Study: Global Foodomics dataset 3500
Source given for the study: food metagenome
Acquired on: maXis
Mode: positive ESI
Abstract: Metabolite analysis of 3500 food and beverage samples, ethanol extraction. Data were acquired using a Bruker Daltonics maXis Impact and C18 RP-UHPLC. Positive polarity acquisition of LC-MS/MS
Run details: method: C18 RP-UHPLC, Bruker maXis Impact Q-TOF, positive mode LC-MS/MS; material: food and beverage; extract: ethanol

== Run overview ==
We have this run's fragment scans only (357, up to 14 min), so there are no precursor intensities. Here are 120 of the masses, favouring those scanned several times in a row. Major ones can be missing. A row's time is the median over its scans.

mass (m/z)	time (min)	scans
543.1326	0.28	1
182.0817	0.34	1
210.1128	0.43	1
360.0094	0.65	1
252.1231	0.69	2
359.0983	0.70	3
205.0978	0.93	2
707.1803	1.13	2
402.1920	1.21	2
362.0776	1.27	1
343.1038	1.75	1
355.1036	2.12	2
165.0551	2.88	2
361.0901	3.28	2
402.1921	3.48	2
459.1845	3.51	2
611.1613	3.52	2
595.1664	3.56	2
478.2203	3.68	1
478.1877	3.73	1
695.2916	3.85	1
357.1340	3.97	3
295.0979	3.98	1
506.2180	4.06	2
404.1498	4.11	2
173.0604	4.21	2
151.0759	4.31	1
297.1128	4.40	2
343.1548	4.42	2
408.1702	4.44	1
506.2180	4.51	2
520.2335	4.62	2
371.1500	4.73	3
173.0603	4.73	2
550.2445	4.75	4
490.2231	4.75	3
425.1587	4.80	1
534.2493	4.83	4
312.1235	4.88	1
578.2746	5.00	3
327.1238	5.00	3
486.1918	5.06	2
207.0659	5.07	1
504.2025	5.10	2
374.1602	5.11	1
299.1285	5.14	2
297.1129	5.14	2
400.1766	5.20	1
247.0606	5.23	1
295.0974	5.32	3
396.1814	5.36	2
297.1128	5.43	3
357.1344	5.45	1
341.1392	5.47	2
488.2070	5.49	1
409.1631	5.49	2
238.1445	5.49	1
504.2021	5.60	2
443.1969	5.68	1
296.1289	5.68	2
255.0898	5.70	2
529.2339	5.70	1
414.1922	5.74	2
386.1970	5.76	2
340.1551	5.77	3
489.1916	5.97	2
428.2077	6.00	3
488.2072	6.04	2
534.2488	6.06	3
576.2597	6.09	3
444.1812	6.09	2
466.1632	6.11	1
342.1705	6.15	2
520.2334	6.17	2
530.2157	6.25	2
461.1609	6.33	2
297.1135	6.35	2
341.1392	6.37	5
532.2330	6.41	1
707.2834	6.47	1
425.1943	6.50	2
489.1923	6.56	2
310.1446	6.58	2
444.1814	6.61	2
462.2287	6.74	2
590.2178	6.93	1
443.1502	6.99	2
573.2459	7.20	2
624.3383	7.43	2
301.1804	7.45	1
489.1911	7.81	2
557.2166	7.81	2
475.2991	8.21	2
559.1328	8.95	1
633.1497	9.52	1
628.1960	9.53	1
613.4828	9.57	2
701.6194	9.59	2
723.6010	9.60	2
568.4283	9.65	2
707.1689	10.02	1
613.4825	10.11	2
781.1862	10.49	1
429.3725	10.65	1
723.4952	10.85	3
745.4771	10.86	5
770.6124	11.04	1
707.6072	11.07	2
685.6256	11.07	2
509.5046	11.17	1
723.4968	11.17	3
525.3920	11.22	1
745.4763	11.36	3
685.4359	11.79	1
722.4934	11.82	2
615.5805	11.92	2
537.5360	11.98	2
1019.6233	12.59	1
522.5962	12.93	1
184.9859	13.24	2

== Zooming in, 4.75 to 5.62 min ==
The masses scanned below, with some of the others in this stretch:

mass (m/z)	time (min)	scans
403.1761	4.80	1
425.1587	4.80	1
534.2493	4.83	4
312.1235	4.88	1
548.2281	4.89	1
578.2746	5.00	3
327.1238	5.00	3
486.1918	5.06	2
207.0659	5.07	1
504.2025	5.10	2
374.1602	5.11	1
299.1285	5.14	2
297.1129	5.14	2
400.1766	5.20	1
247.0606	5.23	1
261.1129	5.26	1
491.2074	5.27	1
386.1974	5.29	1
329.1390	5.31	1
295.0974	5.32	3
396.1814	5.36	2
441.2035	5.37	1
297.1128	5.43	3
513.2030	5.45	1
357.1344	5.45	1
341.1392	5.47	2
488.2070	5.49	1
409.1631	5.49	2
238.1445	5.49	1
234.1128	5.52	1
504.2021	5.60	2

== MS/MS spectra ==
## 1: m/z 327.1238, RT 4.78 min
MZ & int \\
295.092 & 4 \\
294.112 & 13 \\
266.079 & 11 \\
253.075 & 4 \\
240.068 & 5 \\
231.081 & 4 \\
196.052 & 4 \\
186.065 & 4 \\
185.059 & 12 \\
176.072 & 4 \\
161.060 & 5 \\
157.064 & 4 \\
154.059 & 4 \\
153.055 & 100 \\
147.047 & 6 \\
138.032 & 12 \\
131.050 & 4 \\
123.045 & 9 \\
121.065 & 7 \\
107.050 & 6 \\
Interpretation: Low-mass fragments fit 153.055 C8H9O3+, 123.045 C7H7O2+, 107.050 C7H7O+. No confident formula. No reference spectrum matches.

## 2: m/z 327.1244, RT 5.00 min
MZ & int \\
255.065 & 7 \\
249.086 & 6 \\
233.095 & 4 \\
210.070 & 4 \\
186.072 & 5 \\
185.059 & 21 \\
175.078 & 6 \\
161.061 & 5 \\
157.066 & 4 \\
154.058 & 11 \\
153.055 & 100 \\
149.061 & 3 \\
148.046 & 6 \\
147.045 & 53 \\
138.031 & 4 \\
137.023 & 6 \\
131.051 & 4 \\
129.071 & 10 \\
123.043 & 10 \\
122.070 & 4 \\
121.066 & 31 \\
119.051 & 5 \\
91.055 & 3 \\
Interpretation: Low-mass fragments fit 153.055 C8H9O3+, 121.066 C8H9O+. No confident formula. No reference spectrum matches.

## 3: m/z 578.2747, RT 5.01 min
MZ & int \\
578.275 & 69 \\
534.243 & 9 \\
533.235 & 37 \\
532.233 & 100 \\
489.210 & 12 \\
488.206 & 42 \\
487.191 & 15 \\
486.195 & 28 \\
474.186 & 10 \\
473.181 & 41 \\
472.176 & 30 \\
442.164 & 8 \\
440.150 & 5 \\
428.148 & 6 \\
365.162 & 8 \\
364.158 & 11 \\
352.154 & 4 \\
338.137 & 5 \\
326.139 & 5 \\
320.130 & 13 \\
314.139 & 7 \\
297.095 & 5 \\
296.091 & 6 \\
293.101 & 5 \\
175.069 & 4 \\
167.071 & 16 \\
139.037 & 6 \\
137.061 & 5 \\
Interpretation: Ion formula probably C33H40NO8+.

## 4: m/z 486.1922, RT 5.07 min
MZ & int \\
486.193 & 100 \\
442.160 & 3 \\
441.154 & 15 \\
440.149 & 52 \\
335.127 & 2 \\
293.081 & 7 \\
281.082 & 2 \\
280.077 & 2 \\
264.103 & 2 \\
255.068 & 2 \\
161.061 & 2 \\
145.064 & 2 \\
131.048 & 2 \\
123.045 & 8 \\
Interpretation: Mass differences fit C2H6O to 440.149. Low-mass fragments fit 123.045 C7H7O2+. No confident formula. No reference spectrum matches.

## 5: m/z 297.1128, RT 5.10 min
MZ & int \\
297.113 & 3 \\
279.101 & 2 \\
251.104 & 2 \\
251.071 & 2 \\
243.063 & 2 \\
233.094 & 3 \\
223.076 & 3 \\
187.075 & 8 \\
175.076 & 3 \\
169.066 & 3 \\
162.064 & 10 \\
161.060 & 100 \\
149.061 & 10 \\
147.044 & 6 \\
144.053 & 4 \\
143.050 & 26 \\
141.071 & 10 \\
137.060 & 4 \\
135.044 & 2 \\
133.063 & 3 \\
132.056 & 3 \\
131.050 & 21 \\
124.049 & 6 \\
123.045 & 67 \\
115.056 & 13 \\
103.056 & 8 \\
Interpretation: Ion C18H17O4+, likely [M+H]+ of C18H16O4; structure open. Confidence 0.77.
Annotated peaks:
115.056: C9H7+ (loss of C9H10O4)
123.045: C7H7O2+ (loss of C11H10O2)
131.050: C9H7O+ (loss of C9H10O3)
137.060: C8H9O2+ (loss of C10H8O2)
141.071: C11H9+ (loss of C7H8O4)
143.050: C10H7O+ (loss of C8H10O3)
147.044: C9H7O2+ (loss of C9H10O2)
149.061: C9H9O2+ (loss of C9H8O2)
161.060: C10H9O2+ (loss of C8H8O2)

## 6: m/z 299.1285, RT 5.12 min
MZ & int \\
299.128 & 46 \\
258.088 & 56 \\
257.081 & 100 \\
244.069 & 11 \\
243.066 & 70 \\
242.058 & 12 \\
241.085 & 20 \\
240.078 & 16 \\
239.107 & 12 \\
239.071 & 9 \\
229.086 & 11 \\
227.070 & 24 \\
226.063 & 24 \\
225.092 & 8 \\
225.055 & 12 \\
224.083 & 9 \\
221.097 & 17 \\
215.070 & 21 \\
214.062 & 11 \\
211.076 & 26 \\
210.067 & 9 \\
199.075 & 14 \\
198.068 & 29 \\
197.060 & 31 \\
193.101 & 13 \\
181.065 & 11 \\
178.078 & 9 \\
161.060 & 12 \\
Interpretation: Ion C18H19O4+, likely [M+H]+ of C18H18O4; structure open. Confidence 0.89.
Annotated peaks:
161.060: C10H9O2+ (loss of C8H10O2)
181.065: C13H9O+ (loss of C5H10O3)
193.101: C15H13+ (loss of C3H6O4)
197.060: C13H9O2+ (loss of C5H10O2)
198.068: C13H10O2+•
199.075: C13H11O2+ (loss of C5H8O2)
211.076: C14H11O2+ (loss of C4H8O2)
215.070: C13H11O3+ (loss of C5H8O)
221.097: C16H13O+ (loss of C2H6O3)
225.055: C14H9O3+ (loss of C4H10O)
225.092: C15H13O2+ (loss of C3H6O2)
226.063: C14H10O3+•
227.070: C14H11O3+ (loss of C4H8O)
229.086: C14H13O3+ (loss of C4H6O)
239.071: C15H11O3+ (loss of C3H8O)
239.107: C16H15O2+ (loss of C2H4O2)
240.078: C15H12O3+•
242.058: C14H10O4+•
243.066: C14H11O4+ (loss of C4H8)
257.081: C15H13O4+ (loss of C3H6)
299.128: C18H19O4+ precursor

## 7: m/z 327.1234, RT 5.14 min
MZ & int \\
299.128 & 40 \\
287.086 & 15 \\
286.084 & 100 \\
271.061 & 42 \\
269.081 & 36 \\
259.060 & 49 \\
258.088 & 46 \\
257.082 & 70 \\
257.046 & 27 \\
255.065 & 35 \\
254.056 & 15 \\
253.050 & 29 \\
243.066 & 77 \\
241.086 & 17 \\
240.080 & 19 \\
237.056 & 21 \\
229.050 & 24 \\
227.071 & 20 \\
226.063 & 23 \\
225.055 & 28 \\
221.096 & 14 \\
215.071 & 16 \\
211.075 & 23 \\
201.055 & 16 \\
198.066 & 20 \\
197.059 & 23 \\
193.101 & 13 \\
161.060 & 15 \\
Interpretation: Composition C19H19O5+; not identified further. Confidence 0.99.
Annotated peaks:
161.060: C10H9O2+ (loss of C9H10O3)
193.101: C15H13+ (loss of C4H6O5)
201.055: C12H9O3+ (loss of C7H10O2)
211.075: C14H11O2+ (loss of C5H8O3)
215.071: C13H11O3+ (loss of C6H8O2)
221.096: C16H13O+ (loss of C3H6O4)
225.055: C14H9O3+ (loss of C5H10O2)
226.063: C14H10O3+•
227.071: C14H11O3+ (loss of C5H8O2)
229.050: C13H9O4+ (loss of C6H10O)
237.056: C15H9O3+ (loss of C4H10O2)
240.080: C15H12O3+•
241.086: C15H13O3+ (loss of C4H6O2)
243.066: C14H11O4+ (loss of C5H8O)
253.050: C15H9O4+ (loss of C4H10O)
255.065: C15H11O4+ (loss of C4H8O)
257.046: C14H9O5+ (loss of C5H10)
257.082: C15H13O4+ (loss of C4H6O)
259.060: C14H11O5+ (loss of C5H8)
271.061: C15H11O5+ (loss of C4H8)
286.084: C16H14O5+•
299.128: C18H19O4+ (loss of CO)

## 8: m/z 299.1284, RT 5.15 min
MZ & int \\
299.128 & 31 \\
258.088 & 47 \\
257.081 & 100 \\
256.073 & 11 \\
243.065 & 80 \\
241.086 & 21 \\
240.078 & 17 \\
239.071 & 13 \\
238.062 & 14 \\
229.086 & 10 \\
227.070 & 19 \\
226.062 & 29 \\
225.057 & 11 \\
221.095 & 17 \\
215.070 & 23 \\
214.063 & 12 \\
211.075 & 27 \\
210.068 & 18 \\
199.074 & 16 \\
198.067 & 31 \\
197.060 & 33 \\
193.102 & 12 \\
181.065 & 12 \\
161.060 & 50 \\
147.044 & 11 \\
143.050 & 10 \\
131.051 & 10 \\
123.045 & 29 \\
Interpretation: Composition C18H19O4+; not identified further. Confidence 1.00.
Annotated peaks:
123.045: C7H7O2+ (loss of C11H12O2)
131.051: C9H7O+ (loss of C9H12O3)
143.050: C10H7O+ (loss of C8H12O3)
147.044: C9H7O2+ (loss of C9H12O2)
161.060: C10H9O2+ (loss of C8H10O2)
181.065: C13H9O+ (loss of C5H10O3)
193.102: C15H13+ (loss of C3H6O4)
197.060: C13H9O2+ (loss of C5H10O2)
198.067: C13H10O2+•
210.068: C14H10O2+•
214.063: C13H10O3+•
215.070: C13H11O3+ (loss of C5H8O)
226.062: C14H10O3+•
239.071: C15H11O3+ (loss of C3H8O)
240.078: C15H12O3+•
241.086: C15H13O3+ (loss of C3H6O)
243.065: C14H11O4+ (loss of C4H8)
256.073: C15H12O4+•
257.081: C15H13O4+ (loss of C3H6)
299.128: C18H19O4+ precursor

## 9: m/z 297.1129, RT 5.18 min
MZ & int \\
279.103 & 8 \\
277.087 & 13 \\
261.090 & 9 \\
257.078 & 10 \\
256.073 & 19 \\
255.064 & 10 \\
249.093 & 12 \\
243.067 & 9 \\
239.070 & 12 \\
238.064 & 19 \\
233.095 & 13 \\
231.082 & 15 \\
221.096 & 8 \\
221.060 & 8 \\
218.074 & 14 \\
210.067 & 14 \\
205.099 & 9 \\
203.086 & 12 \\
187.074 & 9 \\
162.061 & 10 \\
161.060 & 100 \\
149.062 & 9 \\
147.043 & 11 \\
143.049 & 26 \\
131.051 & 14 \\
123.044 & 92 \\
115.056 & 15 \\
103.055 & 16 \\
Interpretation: Ion C18H17O4+, likely [M+H]+ of C18H16O4; structure open. Confidence 0.76.
Annotated peaks:
103.055: C8H7+ (loss of C10H10O4)
123.044: C7H7O2+ (loss of C11H10O2)
143.049: C10H7O+ (loss of C8H10O3)
161.060: C10H9O2+ (loss of C8H8O2)
203.086: C16H11+ (loss of C2H6O4)
210.067: C14H10O2+•
218.074: C16H10O+•
221.060: C15H9O2+ (loss of C3H8O2)
231.082: C17H11O+
256.073: C15H12O4+•
279.103: C18H15O3+ (loss of H2O)

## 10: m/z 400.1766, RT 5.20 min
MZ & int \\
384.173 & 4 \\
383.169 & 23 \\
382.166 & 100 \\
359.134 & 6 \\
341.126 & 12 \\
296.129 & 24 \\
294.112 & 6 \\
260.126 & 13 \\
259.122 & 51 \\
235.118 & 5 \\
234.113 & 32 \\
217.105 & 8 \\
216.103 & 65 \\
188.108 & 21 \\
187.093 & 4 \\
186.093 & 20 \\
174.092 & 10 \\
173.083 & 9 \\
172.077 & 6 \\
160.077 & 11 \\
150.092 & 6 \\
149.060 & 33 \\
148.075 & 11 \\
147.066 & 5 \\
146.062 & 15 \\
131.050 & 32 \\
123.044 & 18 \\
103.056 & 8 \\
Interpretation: Ion formula probably C22H26NO6+. Confidence 0.70.
Annotated peaks:
103.056: C8H7+
123.044: C7H7O2+
131.050: C9H7O+
148.075: C9H10NO+
149.060: C9H9O2+
150.092: C9H12NO+
160.077: C10H10NO+
172.077: C11H10NO+
174.092: C11H12NO+
186.093: C12H12NO+
188.108: C12H14NO+
216.103: C13H14NO2+ (loss of C9H12O4)
234.113: C13H16NO3+ (loss of C9H10O3)
259.122: C15H17NO3+•
296.129: C18H18NO3+ (loss of C4H8O3)
341.126: C19H19NO5+•
382.166: C22H24NO5+ (loss of H2O)

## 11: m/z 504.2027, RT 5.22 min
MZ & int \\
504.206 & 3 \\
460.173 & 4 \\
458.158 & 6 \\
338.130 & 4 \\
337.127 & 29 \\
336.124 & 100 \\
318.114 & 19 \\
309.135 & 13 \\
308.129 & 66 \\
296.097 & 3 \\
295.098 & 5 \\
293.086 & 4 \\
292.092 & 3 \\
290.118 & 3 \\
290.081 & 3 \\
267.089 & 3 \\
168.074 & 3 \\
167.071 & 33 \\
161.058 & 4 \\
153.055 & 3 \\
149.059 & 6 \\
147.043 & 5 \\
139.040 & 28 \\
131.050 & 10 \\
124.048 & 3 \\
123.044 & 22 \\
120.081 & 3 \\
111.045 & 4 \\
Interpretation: Low-mass fragments fit 167.071 C9H11O3+, 139.040 C7H7O3+, 123.044 C7H7O2+. Formula candidates: C21H34N3O9S+, score 0.17. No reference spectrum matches.

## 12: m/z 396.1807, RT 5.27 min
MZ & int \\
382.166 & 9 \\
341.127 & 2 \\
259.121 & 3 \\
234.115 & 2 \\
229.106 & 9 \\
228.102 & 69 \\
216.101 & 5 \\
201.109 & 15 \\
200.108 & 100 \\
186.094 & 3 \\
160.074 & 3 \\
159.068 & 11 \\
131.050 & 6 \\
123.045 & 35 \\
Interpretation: Ion formula probably C23H26NO5+. Confidence 0.59.
Annotated peaks:
123.045: C7H7O2+
131.050: C9H7O+
159.068: C10H9NO+•
200.108: C13H14NO+ (loss of C10H12O4)
228.102: C14H14NO2+ (loss of C9H12O3)
382.166: C22H24NO5+ (loss of CH2)

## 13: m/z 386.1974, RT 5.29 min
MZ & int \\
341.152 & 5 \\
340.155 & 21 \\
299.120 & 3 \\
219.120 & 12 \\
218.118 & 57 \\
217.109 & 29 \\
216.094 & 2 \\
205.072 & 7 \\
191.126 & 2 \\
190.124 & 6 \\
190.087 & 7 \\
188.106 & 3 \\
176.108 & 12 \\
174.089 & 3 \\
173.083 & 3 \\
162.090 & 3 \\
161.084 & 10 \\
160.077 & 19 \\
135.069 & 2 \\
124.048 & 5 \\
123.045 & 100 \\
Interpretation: Composition C22H28NO5+; not identified further. Confidence 0.94.
Annotated peaks:
123.045: C7H7O2+
160.077: C10H10NO+
161.084: C10H11NO+•
176.108: C11H14NO+
190.087: C11H12NO2+ (loss of C11H16O3)
190.124: C12H16NO+ (loss of C10H12O4)
218.118: C13H16NO2+ (loss of C9H12O3)
340.155: C20H22NO4+ (loss of C2H6O)

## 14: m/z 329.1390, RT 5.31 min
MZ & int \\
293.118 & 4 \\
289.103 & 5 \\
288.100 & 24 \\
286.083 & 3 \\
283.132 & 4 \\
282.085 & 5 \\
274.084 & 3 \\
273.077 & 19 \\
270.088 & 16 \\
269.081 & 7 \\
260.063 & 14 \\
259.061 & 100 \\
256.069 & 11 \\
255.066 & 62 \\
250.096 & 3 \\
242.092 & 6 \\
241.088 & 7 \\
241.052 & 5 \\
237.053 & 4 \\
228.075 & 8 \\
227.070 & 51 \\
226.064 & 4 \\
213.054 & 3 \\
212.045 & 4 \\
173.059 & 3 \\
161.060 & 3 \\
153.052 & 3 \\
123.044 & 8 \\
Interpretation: Ion C19H21O5+, likely [M+H]+ of C19H20O5; structure open. Confidence 0.91.
Annotated peaks:
123.044: C7H7O2+
227.070: C14H11O3+ (loss of C5H10O2)
255.066: C15H11O4+ (loss of C4H10O)
259.061: C14H11O5+ (loss of C5H10)
273.077: C15H13O5+ (loss of C4H8)
288.100: C16H16O5+•
293.118: C19H17O3+ (loss of 2 H2O)

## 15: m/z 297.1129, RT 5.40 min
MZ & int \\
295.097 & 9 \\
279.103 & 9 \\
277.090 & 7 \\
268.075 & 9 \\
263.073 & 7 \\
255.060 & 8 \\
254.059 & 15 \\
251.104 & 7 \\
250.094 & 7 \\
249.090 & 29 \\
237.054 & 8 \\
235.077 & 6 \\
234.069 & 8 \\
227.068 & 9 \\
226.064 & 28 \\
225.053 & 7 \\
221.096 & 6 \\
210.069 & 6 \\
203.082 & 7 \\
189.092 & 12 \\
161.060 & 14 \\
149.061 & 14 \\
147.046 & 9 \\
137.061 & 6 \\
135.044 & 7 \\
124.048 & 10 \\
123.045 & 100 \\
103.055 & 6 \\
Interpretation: Composition C18H17O4+; not identified further. Confidence 0.97.
Annotated peaks:
103.055: C8H7+ (loss of C10H10O4)
123.045: C7H7O2+ (loss of C11H10O2)
135.044: C8H7O2+ (loss of C10H10O2)
149.061: C9H9O2+ (loss of C9H8O2)
161.060: C10H9O2+ (loss of C8H8O2)
189.092: C12H13O2+ (loss of C6H4O2)
226.064: C14H10O3+•
254.059: C15H10O4+•
279.103: C18H15O3+ (loss of H2O)

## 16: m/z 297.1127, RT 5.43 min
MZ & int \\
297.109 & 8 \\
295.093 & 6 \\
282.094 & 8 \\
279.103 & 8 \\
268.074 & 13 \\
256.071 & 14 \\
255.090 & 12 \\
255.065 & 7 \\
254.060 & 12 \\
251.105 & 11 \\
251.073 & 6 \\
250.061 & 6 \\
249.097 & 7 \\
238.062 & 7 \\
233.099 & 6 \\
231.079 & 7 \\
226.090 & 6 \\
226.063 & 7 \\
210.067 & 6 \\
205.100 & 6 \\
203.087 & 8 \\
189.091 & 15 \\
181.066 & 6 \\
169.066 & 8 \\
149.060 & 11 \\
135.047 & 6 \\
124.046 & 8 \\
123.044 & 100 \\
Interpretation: Composition C18H17O4+; not identified further. Confidence 0.97.
Annotated peaks:
123.044: C7H7O2+ (loss of C11H10O2)
149.060: C9H9O2+ (loss of C9H8O2)
181.066: C13H9O+ (loss of C5H8O3)
189.091: C12H13O2+ (loss of C6H4O2)
203.087: C16H11+ (loss of C2H6O4)
255.065: C15H11O4+ (loss of C3H6)
268.074: C16H12O4+•
279.103: C18H15O3+ (loss of H2O)

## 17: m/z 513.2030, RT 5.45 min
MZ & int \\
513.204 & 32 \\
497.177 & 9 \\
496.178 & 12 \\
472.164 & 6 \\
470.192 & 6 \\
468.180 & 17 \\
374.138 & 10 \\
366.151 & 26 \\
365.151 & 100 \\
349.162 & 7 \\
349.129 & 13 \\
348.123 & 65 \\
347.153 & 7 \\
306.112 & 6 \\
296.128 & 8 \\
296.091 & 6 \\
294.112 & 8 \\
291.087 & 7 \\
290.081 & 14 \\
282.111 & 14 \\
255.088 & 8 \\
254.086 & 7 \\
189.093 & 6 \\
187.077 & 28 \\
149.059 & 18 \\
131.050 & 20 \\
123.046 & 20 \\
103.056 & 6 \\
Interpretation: Mass differences fit NH3 to 496.178. Formula candidates: C22H33N4O8S+, score 0.53. If C22H33N4O8S+: fragments: 496.178 C22H30N3O8S+, 374.138 C15H24N3O6S+, 349.162 C14H25N2O8+, 296.128 C10H22N3O5S+, 296.091 C9H18N3O6S+, 294.112 C10H20N3O5S+, 290.081 C10H16N3O5S+, 255.088 C13H11N4O2+, 254.086 C12H16NO3S+, 187.077 C12H11O2+, 149.059 C9H9O2+, 131.050 C9H7O+. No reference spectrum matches.

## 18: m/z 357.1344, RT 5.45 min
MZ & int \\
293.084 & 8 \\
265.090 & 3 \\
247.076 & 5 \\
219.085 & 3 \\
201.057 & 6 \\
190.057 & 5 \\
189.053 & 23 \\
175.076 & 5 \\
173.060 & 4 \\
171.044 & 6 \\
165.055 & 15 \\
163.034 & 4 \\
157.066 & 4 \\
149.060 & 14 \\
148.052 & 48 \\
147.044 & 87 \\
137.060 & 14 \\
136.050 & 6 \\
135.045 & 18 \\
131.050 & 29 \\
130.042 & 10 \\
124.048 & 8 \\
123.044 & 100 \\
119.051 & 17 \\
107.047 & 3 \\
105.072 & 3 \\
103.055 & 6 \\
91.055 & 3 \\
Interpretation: Composition C20H21O6+; not identified further. Confidence 0.99.
Annotated peaks:
103.055: C8H7+
123.044: C7H7O2+
130.042: C9H6O+•
131.050: C9H7O+
135.045: C8H7O2+
137.060: C8H9O2+
147.044: C9H7O2+
148.052: C9H8O2+•
149.060: C9H9O2+
157.066: C11H9O+
165.055: C9H9O3+ (loss of C11H12O3)
175.076: C11H11O2+ (loss of C9H10O4)
247.076: C17H11O2+

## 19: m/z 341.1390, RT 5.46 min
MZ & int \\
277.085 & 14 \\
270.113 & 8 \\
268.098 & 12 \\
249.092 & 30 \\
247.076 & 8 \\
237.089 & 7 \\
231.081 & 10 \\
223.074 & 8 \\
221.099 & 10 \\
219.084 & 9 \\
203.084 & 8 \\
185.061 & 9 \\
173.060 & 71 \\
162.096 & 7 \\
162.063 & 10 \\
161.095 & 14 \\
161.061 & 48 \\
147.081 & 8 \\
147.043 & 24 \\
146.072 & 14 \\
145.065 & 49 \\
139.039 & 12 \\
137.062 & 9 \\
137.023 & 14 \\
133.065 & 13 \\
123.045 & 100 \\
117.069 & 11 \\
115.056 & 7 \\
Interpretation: Composition C20H21O5+; not identified further. Confidence 0.99.
Annotated peaks:
115.056: C9H7+
123.045: C7H7O2+
133.065: C9H9O+
139.039: C7H7O3+
145.065: C10H9O+ (loss of C10H12O4)
147.081: C10H11O+ (loss of C10H10O4)
161.061: C10H9O2+ (loss of C10H12O3)
173.060: C11H9O2+ (loss of C9H12O3)
185.061: C12H9O2+ (loss of C8H12O3)
231.081: C17H11O+
247.076: C17H11O2+
249.092: C17H13O2+ (loss of C3H8O3)

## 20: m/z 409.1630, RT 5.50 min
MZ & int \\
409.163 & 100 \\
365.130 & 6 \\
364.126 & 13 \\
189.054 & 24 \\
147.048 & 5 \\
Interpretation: Composition C22H26NaO6+; not identified further. Confidence 0.91.
Annotated peaks:
189.054: C9H10NaO3+
409.163: C22H26NaO6+ precursor

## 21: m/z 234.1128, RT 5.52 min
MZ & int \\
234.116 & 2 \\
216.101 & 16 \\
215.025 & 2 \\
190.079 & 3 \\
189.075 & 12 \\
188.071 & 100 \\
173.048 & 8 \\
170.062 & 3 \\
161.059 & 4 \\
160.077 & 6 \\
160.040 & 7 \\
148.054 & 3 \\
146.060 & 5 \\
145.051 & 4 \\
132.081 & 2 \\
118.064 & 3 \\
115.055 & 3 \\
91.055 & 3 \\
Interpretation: Ion C13H16NO3+, likely [M+H]+ of C13H15NO3; structure open. Confidence 0.92.
Annotated peaks:
146.060: C9H8NO+ (loss of C4H8O2)
160.040: C9H6NO2+ (loss of C4H10O)
160.077: C10H10NO+ (loss of C3H6O2)
188.071: C11H10NO2+ (loss of C2H6O)
Candidates for C13H15NO3 [M+H]+, with the chance of each:
0.15 Mecarbinate, CCOC(=O)c1c(C)n(C)c2ccc(O)cc12
0.07 ethyl 3-(5-hydroxy-1H-indol-3-yl)propanoate, CCOC(=O)CCc1c[nH]c2ccc(O)cc12
0.05 ethyl (Z)-4-(4-methylanilino)-4-oxobut-2-enoate, CCOC(=O)C=CC(=O)Nc1ccc(C)cc1
0.73 none of these

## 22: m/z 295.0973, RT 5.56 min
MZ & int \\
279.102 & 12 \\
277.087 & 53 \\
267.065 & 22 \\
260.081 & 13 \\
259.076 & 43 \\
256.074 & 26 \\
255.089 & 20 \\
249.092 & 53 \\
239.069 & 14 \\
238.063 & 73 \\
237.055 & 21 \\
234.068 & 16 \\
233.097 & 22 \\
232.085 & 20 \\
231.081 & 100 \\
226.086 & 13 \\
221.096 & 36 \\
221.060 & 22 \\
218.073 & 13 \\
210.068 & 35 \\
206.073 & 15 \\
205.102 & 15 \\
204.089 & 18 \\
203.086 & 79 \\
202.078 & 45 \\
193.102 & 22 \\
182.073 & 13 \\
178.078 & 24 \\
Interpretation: Composition C18H15O4+; not identified further. Confidence 1.00.
Annotated peaks:
178.078: C14H10+•
182.073: C13H10O+•
193.102: C15H13+ (loss of C3H2O4)
202.078: C16H10+•
203.086: C16H11+ (loss of C2H4O4)
205.102: C16H13+ (loss of C2H2O4)
206.073: C15H10O+•
210.068: C14H10O2+•
218.073: C16H10O+•
221.060: C15H9O2+ (loss of C3H6O2)
231.081: C17H11O+ (loss of CH2O2 + H2O)
233.097: C17H13O+ (loss of CH2O3)
234.068: C16H10O2+•
237.055: C15H9O3+ (loss of C3H6O)
238.063: C15H10O3+•
249.092: C17H13O2+ (loss of CH2O2)
256.074: C15H12O4+•
259.076: C18H11O2+ (loss of 2 H2O)
267.065: C16H11O4+ (loss of C2H4)
277.087: C18H13O3+ (loss of H2O)

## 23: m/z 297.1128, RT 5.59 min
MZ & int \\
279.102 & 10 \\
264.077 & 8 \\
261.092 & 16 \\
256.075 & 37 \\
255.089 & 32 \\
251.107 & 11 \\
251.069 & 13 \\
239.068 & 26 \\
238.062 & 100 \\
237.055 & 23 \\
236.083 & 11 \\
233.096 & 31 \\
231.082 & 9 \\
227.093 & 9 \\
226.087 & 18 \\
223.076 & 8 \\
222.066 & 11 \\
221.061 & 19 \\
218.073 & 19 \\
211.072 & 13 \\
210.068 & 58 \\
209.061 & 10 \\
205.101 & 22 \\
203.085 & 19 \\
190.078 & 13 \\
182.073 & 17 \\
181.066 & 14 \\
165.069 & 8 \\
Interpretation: Ion C18H17O4+, likely [M+H]+ of C18H16O4; structure open. Confidence 0.98.
Annotated peaks:
181.066: C13H9O+ (loss of C5H8O3)
182.073: C13H10O+•
190.078: C15H10+•
203.085: C16H11+ (loss of C2H6O4)
209.061: C14H9O2+ (loss of C4H8O2)
210.068: C14H10O2+•
218.073: C16H10O+•
221.061: C15H9O2+ (loss of C3H8O2)
223.076: C15H11O2+ (loss of C3H6O2)
231.082: C17H11O+
237.055: C15H9O3+ (loss of C3H8O)
238.062: C15H10O3+•
251.107: C17H15O2+ (loss of CH2O2)
256.075: C15H12O4+•
261.092: C18H13O2+ (loss of 2 H2O)
279.102: C18H15O3+ (loss of H2O)
Candidates for C18H16O4 [M+H]+, with the chance of each:
0.28 C=CCc1ccc(O)c(-c2cc(C=CC(=O)O)ccc2O)c1
0.06 6-ethenyl-2-prop-2-enyl-6H-benzo[c]chromene-4,8,9-triol, C=CCc1cc(O)c2c(c1)-c1cc(O)c(O)cc1C(C=C)O2
0.66 none of these

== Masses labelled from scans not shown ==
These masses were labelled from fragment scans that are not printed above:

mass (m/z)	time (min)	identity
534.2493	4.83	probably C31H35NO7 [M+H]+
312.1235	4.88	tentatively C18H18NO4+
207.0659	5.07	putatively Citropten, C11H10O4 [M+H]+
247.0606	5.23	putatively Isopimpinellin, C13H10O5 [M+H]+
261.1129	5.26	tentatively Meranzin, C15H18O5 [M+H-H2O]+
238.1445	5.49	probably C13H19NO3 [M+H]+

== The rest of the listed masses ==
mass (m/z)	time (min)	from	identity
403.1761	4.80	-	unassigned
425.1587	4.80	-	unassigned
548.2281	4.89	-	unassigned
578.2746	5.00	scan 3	tentatively C33H40NO8+
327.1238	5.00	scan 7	C19H19O5+
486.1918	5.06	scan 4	unassigned
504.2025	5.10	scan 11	unassigned
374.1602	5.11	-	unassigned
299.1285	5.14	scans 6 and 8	probably C18H18O4 [M+H]+
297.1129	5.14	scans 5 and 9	probably C18H16O4 [M+H]+
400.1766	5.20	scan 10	tentatively C22H26NO6+
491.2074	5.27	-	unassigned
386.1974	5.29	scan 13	C22H28NO5+
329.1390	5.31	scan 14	probably C19H20O5 [M+H]+
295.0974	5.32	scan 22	C18H15O4+
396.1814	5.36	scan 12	tentatively C23H26NO5+
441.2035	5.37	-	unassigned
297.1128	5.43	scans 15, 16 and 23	probably C18H16O4 [M+H]+
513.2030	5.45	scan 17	unassigned
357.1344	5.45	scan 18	C20H21O6+
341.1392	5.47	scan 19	C20H21O5+
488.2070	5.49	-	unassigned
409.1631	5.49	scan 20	C22H26NaO6+
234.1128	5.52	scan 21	probably C13H15NO3 [M+H]+
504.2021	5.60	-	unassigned